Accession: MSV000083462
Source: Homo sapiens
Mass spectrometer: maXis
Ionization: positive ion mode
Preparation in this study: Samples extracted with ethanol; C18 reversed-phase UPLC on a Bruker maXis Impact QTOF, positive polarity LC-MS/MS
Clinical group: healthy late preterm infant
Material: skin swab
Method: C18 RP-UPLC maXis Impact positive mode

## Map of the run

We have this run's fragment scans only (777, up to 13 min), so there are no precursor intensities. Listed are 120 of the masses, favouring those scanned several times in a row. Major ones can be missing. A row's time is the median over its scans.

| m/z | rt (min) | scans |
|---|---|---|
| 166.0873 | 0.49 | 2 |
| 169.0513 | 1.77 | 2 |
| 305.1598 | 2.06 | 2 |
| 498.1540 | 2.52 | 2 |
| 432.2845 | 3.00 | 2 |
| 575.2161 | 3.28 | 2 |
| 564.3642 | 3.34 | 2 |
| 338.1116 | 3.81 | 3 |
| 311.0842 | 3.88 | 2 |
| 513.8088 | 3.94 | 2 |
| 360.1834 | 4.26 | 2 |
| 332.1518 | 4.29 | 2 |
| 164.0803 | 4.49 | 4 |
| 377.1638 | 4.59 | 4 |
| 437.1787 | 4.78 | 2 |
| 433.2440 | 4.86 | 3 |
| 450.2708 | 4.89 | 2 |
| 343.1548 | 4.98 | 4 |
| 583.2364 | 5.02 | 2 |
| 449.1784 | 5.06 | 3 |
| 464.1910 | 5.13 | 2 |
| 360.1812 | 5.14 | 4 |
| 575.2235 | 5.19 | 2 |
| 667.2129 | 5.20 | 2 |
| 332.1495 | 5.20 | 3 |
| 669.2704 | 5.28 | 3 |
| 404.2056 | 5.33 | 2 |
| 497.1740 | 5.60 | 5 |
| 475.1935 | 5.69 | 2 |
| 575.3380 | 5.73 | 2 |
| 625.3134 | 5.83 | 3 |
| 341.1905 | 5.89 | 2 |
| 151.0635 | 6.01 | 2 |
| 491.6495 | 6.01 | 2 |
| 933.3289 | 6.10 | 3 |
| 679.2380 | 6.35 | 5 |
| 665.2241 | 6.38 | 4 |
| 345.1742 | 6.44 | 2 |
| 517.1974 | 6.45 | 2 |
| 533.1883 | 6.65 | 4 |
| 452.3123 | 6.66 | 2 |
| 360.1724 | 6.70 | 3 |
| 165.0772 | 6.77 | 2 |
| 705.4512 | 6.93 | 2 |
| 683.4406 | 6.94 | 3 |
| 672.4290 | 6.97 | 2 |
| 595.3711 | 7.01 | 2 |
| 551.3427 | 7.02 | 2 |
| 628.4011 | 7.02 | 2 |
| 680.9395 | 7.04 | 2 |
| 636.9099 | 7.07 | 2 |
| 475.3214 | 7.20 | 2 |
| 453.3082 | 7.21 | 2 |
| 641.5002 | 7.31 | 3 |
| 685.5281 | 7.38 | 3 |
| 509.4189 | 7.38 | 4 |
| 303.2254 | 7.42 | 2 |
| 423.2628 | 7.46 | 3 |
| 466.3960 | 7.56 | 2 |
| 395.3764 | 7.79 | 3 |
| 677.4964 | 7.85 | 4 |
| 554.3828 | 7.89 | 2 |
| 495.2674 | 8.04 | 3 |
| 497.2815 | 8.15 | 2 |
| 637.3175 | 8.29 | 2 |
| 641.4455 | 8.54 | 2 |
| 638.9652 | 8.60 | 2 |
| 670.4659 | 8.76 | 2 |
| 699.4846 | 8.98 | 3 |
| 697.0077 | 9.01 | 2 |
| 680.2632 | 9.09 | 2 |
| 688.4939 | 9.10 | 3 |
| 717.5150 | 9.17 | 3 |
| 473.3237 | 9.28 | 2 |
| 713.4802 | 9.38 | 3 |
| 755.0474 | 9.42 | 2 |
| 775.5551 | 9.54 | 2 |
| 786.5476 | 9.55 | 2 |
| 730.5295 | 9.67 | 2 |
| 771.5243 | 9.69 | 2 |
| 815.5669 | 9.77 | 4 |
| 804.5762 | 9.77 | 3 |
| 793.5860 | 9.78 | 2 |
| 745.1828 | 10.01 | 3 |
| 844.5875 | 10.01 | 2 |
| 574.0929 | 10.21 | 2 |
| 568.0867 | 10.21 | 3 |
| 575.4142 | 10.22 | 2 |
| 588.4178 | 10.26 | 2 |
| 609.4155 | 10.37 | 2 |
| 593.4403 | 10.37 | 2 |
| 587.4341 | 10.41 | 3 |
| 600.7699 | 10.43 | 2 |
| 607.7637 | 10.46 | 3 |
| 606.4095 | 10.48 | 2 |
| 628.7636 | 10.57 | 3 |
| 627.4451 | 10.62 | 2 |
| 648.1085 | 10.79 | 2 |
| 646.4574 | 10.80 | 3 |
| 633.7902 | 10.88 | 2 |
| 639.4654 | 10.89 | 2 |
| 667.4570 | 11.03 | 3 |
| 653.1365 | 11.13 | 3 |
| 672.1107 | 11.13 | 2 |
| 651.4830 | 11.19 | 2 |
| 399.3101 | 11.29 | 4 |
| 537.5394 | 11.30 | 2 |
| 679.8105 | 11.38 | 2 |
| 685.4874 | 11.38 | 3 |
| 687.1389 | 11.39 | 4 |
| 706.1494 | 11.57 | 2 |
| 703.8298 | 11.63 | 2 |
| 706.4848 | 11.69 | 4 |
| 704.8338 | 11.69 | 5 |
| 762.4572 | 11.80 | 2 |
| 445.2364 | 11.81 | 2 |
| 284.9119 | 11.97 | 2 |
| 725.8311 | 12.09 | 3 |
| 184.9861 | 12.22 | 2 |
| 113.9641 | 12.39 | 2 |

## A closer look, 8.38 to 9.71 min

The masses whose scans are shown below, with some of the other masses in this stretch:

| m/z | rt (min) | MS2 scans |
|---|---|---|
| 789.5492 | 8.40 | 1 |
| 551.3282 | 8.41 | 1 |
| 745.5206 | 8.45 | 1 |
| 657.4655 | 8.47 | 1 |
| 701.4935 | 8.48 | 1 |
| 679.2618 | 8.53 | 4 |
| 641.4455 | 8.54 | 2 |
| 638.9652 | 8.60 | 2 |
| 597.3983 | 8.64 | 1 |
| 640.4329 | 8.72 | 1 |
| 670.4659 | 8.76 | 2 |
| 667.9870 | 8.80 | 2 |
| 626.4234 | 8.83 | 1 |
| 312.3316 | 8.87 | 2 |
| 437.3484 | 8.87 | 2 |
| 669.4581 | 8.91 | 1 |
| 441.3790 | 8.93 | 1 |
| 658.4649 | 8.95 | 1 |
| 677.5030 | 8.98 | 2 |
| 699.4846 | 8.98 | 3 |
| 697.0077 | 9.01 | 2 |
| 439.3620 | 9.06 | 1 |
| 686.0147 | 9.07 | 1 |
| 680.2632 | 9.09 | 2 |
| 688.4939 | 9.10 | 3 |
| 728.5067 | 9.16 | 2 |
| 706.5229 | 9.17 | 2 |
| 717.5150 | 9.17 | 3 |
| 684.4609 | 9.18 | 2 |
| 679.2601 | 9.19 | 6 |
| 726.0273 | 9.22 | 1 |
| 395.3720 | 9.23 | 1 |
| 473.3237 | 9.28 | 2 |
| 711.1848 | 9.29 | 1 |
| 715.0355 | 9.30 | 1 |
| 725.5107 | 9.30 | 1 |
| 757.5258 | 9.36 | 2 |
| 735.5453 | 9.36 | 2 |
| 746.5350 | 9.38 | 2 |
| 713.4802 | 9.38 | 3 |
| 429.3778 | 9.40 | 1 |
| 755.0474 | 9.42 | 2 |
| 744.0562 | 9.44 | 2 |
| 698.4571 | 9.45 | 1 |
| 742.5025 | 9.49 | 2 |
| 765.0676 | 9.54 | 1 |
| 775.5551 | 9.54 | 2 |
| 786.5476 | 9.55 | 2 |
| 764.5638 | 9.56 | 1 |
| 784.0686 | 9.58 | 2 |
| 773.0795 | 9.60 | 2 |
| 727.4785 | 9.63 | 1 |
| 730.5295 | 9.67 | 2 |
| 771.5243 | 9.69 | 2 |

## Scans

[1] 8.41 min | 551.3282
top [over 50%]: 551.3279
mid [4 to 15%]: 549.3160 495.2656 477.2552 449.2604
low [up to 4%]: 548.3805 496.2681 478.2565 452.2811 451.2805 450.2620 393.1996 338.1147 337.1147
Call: Best ion formula, uncertain: C33H44FN2O4+. A better scan would help confirm this. Estimated probability 0.73.
Chance of each structure for C33H43FN2O4 [M+H]+: 0.27 Cc1nc2c(cc(C3CCC(C)(C)CC3)n2C)c(-c2cc(F)c3c(c2C)CCCO3)c1C(OC(C)(C)C)C(=O)O; 0.73 none of these
Assigned peaks: 393.1996 C24H26FN2O2+; 452.2811 C28H38NO4+; 477.2552 C29H34FN2O3+; 495.2656 C29H36FN2O4+; 551.3279 precursor

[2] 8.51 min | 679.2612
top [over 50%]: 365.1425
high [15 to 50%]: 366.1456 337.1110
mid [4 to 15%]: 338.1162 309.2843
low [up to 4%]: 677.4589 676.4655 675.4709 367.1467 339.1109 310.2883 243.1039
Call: Ranked ion formulas (unconfirmed): C33H43O15+, score 0.40. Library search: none.

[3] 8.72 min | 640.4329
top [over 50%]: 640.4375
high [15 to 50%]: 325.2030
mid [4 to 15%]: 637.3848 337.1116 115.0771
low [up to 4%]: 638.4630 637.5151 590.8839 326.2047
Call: Ranked ion formulas (unconfirmed): C35H63NO7P+, score 0.16. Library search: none.

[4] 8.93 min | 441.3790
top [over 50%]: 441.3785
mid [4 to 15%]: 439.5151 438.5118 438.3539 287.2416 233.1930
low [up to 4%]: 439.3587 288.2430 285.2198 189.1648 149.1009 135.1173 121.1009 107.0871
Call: By mass alone: 107.0871 C8H11+. Formula: undetermined. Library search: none.

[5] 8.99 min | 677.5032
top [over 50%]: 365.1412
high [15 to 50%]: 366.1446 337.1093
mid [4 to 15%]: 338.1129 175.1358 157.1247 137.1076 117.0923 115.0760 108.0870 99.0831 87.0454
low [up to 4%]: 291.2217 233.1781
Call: Best ion formula, uncertain: C37H70N2NaO7+. A better scan would help confirm this.

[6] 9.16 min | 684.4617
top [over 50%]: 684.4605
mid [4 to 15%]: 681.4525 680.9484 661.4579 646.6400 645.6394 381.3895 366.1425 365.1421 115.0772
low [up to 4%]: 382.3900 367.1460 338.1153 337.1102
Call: By mass alone: 115.0772 C6H11O2+. Formula: undetermined. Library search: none.

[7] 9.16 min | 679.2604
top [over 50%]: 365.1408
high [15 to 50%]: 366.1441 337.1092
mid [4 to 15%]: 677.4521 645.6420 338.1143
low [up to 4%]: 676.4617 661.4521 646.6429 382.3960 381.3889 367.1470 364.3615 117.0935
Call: Ranked ion formulas (unconfirmed): C33H43O15+, score 0.54. If right, neutral C33H42O15, [M+H]+. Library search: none.

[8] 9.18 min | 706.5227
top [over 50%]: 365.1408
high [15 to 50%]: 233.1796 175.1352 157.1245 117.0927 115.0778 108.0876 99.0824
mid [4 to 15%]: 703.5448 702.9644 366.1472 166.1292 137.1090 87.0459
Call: Best ion formula, uncertain: C41H73NO6P+. Another ion of the same compound would help confirm this. Estimated probability 0.70.
Assigned peaks: 87.0459 C4H7O2+; 99.0824 C6H11O+; 117.0927 C6H13O2+; 157.1245 C9H17O2+

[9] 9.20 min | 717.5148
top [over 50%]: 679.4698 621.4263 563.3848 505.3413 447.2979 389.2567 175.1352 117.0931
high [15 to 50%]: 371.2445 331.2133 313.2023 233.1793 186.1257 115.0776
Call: By mass alone: 117.0931 C6H13O2+. Formula: undetermined. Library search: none.

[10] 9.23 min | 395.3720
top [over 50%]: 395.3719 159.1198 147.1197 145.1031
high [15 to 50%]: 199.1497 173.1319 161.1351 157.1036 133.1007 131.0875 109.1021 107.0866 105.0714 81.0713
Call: Best ion formula, uncertain: C29H47+. Estimated probability 0.83. Likely class: Steroids and steroid derivatives. A better scan would help confirm this.
Chance of each structure: 0.13 Ikshusterol, CCC(CCC(C)C1CCC2C3C(O)C=C4CC(O)CCC4(C)C3CCC12C)C(C)C as [M+H-2H2O]+; 0.03 Stigmast-4-ene-3,6-diol, CCC(CCC(C)C1CCC2C3CC(O)C4=CC(O)CCC4(C)C3CCC12C)C(C)C as [M+H-2H2O]+; 0.03 CCC(CCC(C)C1CCC2C3C=CC4=CC=CCC4(C)C3CCC12C)C(C)C as [M+H]+; 0.81 none of these
Assigned peaks: 81.0713 C6H9+; 105.0714 C8H9+; 107.0866 C8H11+; 109.1021 C8H13+; 131.0875 C10H11+; 133.1007 C10H13+; 145.1031 C11H13+; 173.1319 C13H17+; 199.1497 C15H19+; 395.3719 precursor

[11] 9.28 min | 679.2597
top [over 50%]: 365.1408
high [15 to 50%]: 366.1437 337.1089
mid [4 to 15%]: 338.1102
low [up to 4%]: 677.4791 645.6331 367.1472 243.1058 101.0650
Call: Ranked ion formulas (unconfirmed): C33H43O15+, score 0.47; C31H44NaO15+, score 0.13. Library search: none.

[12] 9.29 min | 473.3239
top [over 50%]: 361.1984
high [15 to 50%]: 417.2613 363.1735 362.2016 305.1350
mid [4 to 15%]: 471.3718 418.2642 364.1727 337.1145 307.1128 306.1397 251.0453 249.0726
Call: Precursor loses C4H8 to 417.2613. Ranked ion formulas (unconfirmed): C24H45N2O7+, score 0.10. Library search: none.

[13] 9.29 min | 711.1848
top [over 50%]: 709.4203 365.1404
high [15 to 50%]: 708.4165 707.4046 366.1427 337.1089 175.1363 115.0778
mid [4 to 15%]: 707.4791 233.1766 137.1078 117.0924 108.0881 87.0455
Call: By mass alone: 87.0455 C4H7O2+. Formula: undetermined. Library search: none.

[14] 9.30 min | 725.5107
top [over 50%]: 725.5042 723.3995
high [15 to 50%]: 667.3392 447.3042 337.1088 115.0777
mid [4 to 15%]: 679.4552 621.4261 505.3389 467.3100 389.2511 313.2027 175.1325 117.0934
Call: Best ion formula, uncertain: C41H74O8P+. Another ion of the same compound would help confirm this.

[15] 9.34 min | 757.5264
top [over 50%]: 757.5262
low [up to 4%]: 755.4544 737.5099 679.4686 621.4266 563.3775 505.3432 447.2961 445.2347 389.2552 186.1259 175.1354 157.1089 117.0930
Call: Best ion formula, uncertain: C42H75N2NaO6P+. Another ion of the same compound would help confirm this. Estimated probability 0.85.
Assigned peaks: 117.0930 C6H13O2+; 757.5262 precursor

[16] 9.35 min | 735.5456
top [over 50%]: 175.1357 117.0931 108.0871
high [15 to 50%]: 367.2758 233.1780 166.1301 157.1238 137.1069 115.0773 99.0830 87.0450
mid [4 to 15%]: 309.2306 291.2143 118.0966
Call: Best ion formula, uncertain: C42H76N2O6P+. A better scan would help confirm this. Estimated probability 0.83.
Assigned peaks: 87.0450 C4H7O2+; 115.0773 C6H11O2+; 117.0931 C6H13O2+; 137.1069 C8H13N2+; 157.1238 C9H17O2+

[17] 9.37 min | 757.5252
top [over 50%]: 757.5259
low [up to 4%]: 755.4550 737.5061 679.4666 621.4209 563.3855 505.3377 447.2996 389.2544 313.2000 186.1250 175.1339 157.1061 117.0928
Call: Best ion formula, uncertain: C42H75N2NaO6P+. Another ion of the same compound would help confirm this. Estimated probability 0.88.
Assigned peaks: 117.0928 C6H13O2+; 175.1339 C9H19O3+; 186.1250 C11H17NNa+; 757.5259 precursor

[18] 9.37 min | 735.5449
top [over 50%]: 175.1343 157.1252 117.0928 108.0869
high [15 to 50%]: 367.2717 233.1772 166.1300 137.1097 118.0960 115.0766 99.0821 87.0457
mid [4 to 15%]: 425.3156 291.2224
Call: Best ion formula, uncertain: C42H76N2O6P+. A better scan would help confirm this. Estimated probability 0.85.
Assigned peaks: 87.0457 C4H7O2+; 99.0821 C6H11O+; 115.0766 C6H11O2+; 117.0928 C6H13O2+

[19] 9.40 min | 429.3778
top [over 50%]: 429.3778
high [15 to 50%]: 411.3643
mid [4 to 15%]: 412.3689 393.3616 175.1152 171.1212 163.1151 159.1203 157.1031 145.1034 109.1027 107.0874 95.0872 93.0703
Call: The ion is C29H49O2+. A better scan would help confirm this.

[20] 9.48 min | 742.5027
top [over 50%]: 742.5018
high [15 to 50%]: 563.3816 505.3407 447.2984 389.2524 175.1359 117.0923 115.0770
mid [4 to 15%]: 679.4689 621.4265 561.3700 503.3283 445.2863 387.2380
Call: Ranked ion formulas (unconfirmed): C40H73NO9P+, score 0.32. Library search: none.

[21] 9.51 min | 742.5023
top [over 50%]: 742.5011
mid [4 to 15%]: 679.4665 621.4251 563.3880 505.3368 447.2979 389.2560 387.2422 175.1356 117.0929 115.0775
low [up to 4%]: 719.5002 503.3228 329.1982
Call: By mass alone: 117.0929 C6H13O2+, 115.0775 C6H11O2+. Ranked ion formulas (unconfirmed): C40H73NO9P+, score 0.36; C47H68NO6+, score 0.08. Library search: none.

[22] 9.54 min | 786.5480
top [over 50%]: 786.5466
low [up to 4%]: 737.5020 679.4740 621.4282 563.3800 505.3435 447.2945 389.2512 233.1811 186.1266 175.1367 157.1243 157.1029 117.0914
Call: A weak lead: PC O-36:6, C44H78NO7P, [M+Na]+. Another ion of the same compound would help confirm this. Estimated probability 0.59.
Assigned peaks: 117.0914 C6H13O2+; 157.1029 C12H13+; 157.1243 C9H17O2+; 786.5466 precursor

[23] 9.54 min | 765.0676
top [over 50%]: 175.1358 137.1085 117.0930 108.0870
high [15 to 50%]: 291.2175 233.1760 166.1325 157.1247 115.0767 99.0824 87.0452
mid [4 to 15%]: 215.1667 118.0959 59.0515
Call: By mass alone: 137.1085 C8H13N2+, 117.0930 C6H13O2+, 99.0824 C6H11O+, 87.0452 C4H7O2+. Formula: undetermined. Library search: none.

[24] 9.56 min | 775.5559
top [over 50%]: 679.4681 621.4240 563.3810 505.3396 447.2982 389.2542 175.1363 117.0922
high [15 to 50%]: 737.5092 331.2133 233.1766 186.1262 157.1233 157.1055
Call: Formula: undetermined. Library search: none.

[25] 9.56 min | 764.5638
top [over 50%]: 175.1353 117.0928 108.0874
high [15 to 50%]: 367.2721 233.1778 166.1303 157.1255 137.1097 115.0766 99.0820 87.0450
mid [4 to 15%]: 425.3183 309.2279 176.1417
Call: Elutes with scan 22, and the two masses fit one molecule, C44H78NO7P, as [M+Na]+ there and [M+H]+ here. The ion is then C44H79NO7P+.
Assigned peaks: 87.0450 C4H7O2+; 99.0820 C6H11O+; 115.0766 C6H11O2+; 117.0928 C6H13O2+; 425.3183 C25H46O3P+

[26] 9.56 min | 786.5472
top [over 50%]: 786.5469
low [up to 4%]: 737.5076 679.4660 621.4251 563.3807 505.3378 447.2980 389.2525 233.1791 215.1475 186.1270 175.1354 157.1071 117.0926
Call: A weak lead: PC O-36:6, C44H78NO7P, [M+Na]+. Another ion of the same compound would help confirm this. Estimated probability 0.66.
Assigned peaks: 117.0926 C6H13O2+; 786.5469 precursor

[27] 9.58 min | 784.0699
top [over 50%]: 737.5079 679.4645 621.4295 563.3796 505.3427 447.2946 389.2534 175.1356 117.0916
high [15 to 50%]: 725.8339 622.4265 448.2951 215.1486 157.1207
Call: Formula: undetermined. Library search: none.

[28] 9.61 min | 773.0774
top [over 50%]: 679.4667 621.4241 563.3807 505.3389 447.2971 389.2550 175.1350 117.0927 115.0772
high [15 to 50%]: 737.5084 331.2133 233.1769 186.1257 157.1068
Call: By mass alone: 115.0772 C6H11O2+. Formula: undetermined. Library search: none.

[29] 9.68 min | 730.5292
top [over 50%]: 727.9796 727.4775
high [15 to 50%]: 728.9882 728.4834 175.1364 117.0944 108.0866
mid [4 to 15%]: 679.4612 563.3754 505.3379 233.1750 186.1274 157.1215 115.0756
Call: Formula: undetermined. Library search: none.

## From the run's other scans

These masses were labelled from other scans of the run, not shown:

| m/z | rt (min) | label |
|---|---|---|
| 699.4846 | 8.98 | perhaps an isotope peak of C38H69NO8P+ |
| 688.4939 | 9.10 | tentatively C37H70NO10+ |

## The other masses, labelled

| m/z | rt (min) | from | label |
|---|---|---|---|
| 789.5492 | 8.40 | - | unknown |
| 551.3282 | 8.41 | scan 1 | tentatively C33H44FN2O4+ |
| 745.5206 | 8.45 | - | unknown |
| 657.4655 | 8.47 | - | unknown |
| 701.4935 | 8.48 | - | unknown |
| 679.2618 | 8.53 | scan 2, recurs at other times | unknown (perhaps background, or a peak's tail) |
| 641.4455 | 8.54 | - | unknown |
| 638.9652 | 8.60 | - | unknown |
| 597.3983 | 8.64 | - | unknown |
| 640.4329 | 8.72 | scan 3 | unknown |
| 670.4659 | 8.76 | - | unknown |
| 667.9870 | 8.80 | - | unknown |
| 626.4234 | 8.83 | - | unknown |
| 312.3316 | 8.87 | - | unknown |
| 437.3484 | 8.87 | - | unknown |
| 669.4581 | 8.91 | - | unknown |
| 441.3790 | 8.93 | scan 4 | unknown |
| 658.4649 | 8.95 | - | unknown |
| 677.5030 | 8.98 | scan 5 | tentatively C37H70N2NaO7+ |
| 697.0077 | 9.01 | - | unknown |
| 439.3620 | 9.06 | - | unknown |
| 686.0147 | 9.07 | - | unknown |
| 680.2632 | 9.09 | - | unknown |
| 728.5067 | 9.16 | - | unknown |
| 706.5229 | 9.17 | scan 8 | tentatively C41H73NO6P+ |
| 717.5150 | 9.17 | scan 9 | unknown |
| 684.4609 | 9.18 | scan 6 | unknown |
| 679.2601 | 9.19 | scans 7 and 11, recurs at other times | unknown (perhaps background, or a peak's tail) |
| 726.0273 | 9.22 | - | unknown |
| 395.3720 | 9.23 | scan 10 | tentatively C29H47+ |
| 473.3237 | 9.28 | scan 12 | unknown |
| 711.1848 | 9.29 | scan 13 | unknown |
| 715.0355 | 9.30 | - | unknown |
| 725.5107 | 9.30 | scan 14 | tentatively C41H74O8P+ |
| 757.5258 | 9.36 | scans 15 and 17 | tentatively C42H75N2NaO6P+ |
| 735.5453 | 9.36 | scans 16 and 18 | tentatively C42H76N2O6P+ |
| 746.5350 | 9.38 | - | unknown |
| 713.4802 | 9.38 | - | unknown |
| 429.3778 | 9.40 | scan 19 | probably C29H49O2+ |
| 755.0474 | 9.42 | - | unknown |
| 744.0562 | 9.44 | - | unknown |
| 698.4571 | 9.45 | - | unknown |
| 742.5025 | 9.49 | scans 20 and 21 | unknown |
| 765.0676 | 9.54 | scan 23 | unknown |
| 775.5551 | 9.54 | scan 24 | unknown |
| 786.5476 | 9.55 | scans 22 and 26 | tentatively PC O-36:6, C44H78NO7P [M+Na]+ |
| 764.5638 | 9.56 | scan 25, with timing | probably [M+H]+ of the molecule that gives 786.5476 (tentatively PC O-36:6) |
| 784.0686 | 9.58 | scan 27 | unknown |
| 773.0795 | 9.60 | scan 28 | unknown |
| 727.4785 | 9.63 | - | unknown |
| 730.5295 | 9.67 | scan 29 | unknown |
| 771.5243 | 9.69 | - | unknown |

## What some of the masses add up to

- At 9.55 min, 2 masses probably come from one molecule, tentatively PC O-36:6 (C44H78NO7P): 786.5476 [M+Na]+ and 764.5638 [M+H]+.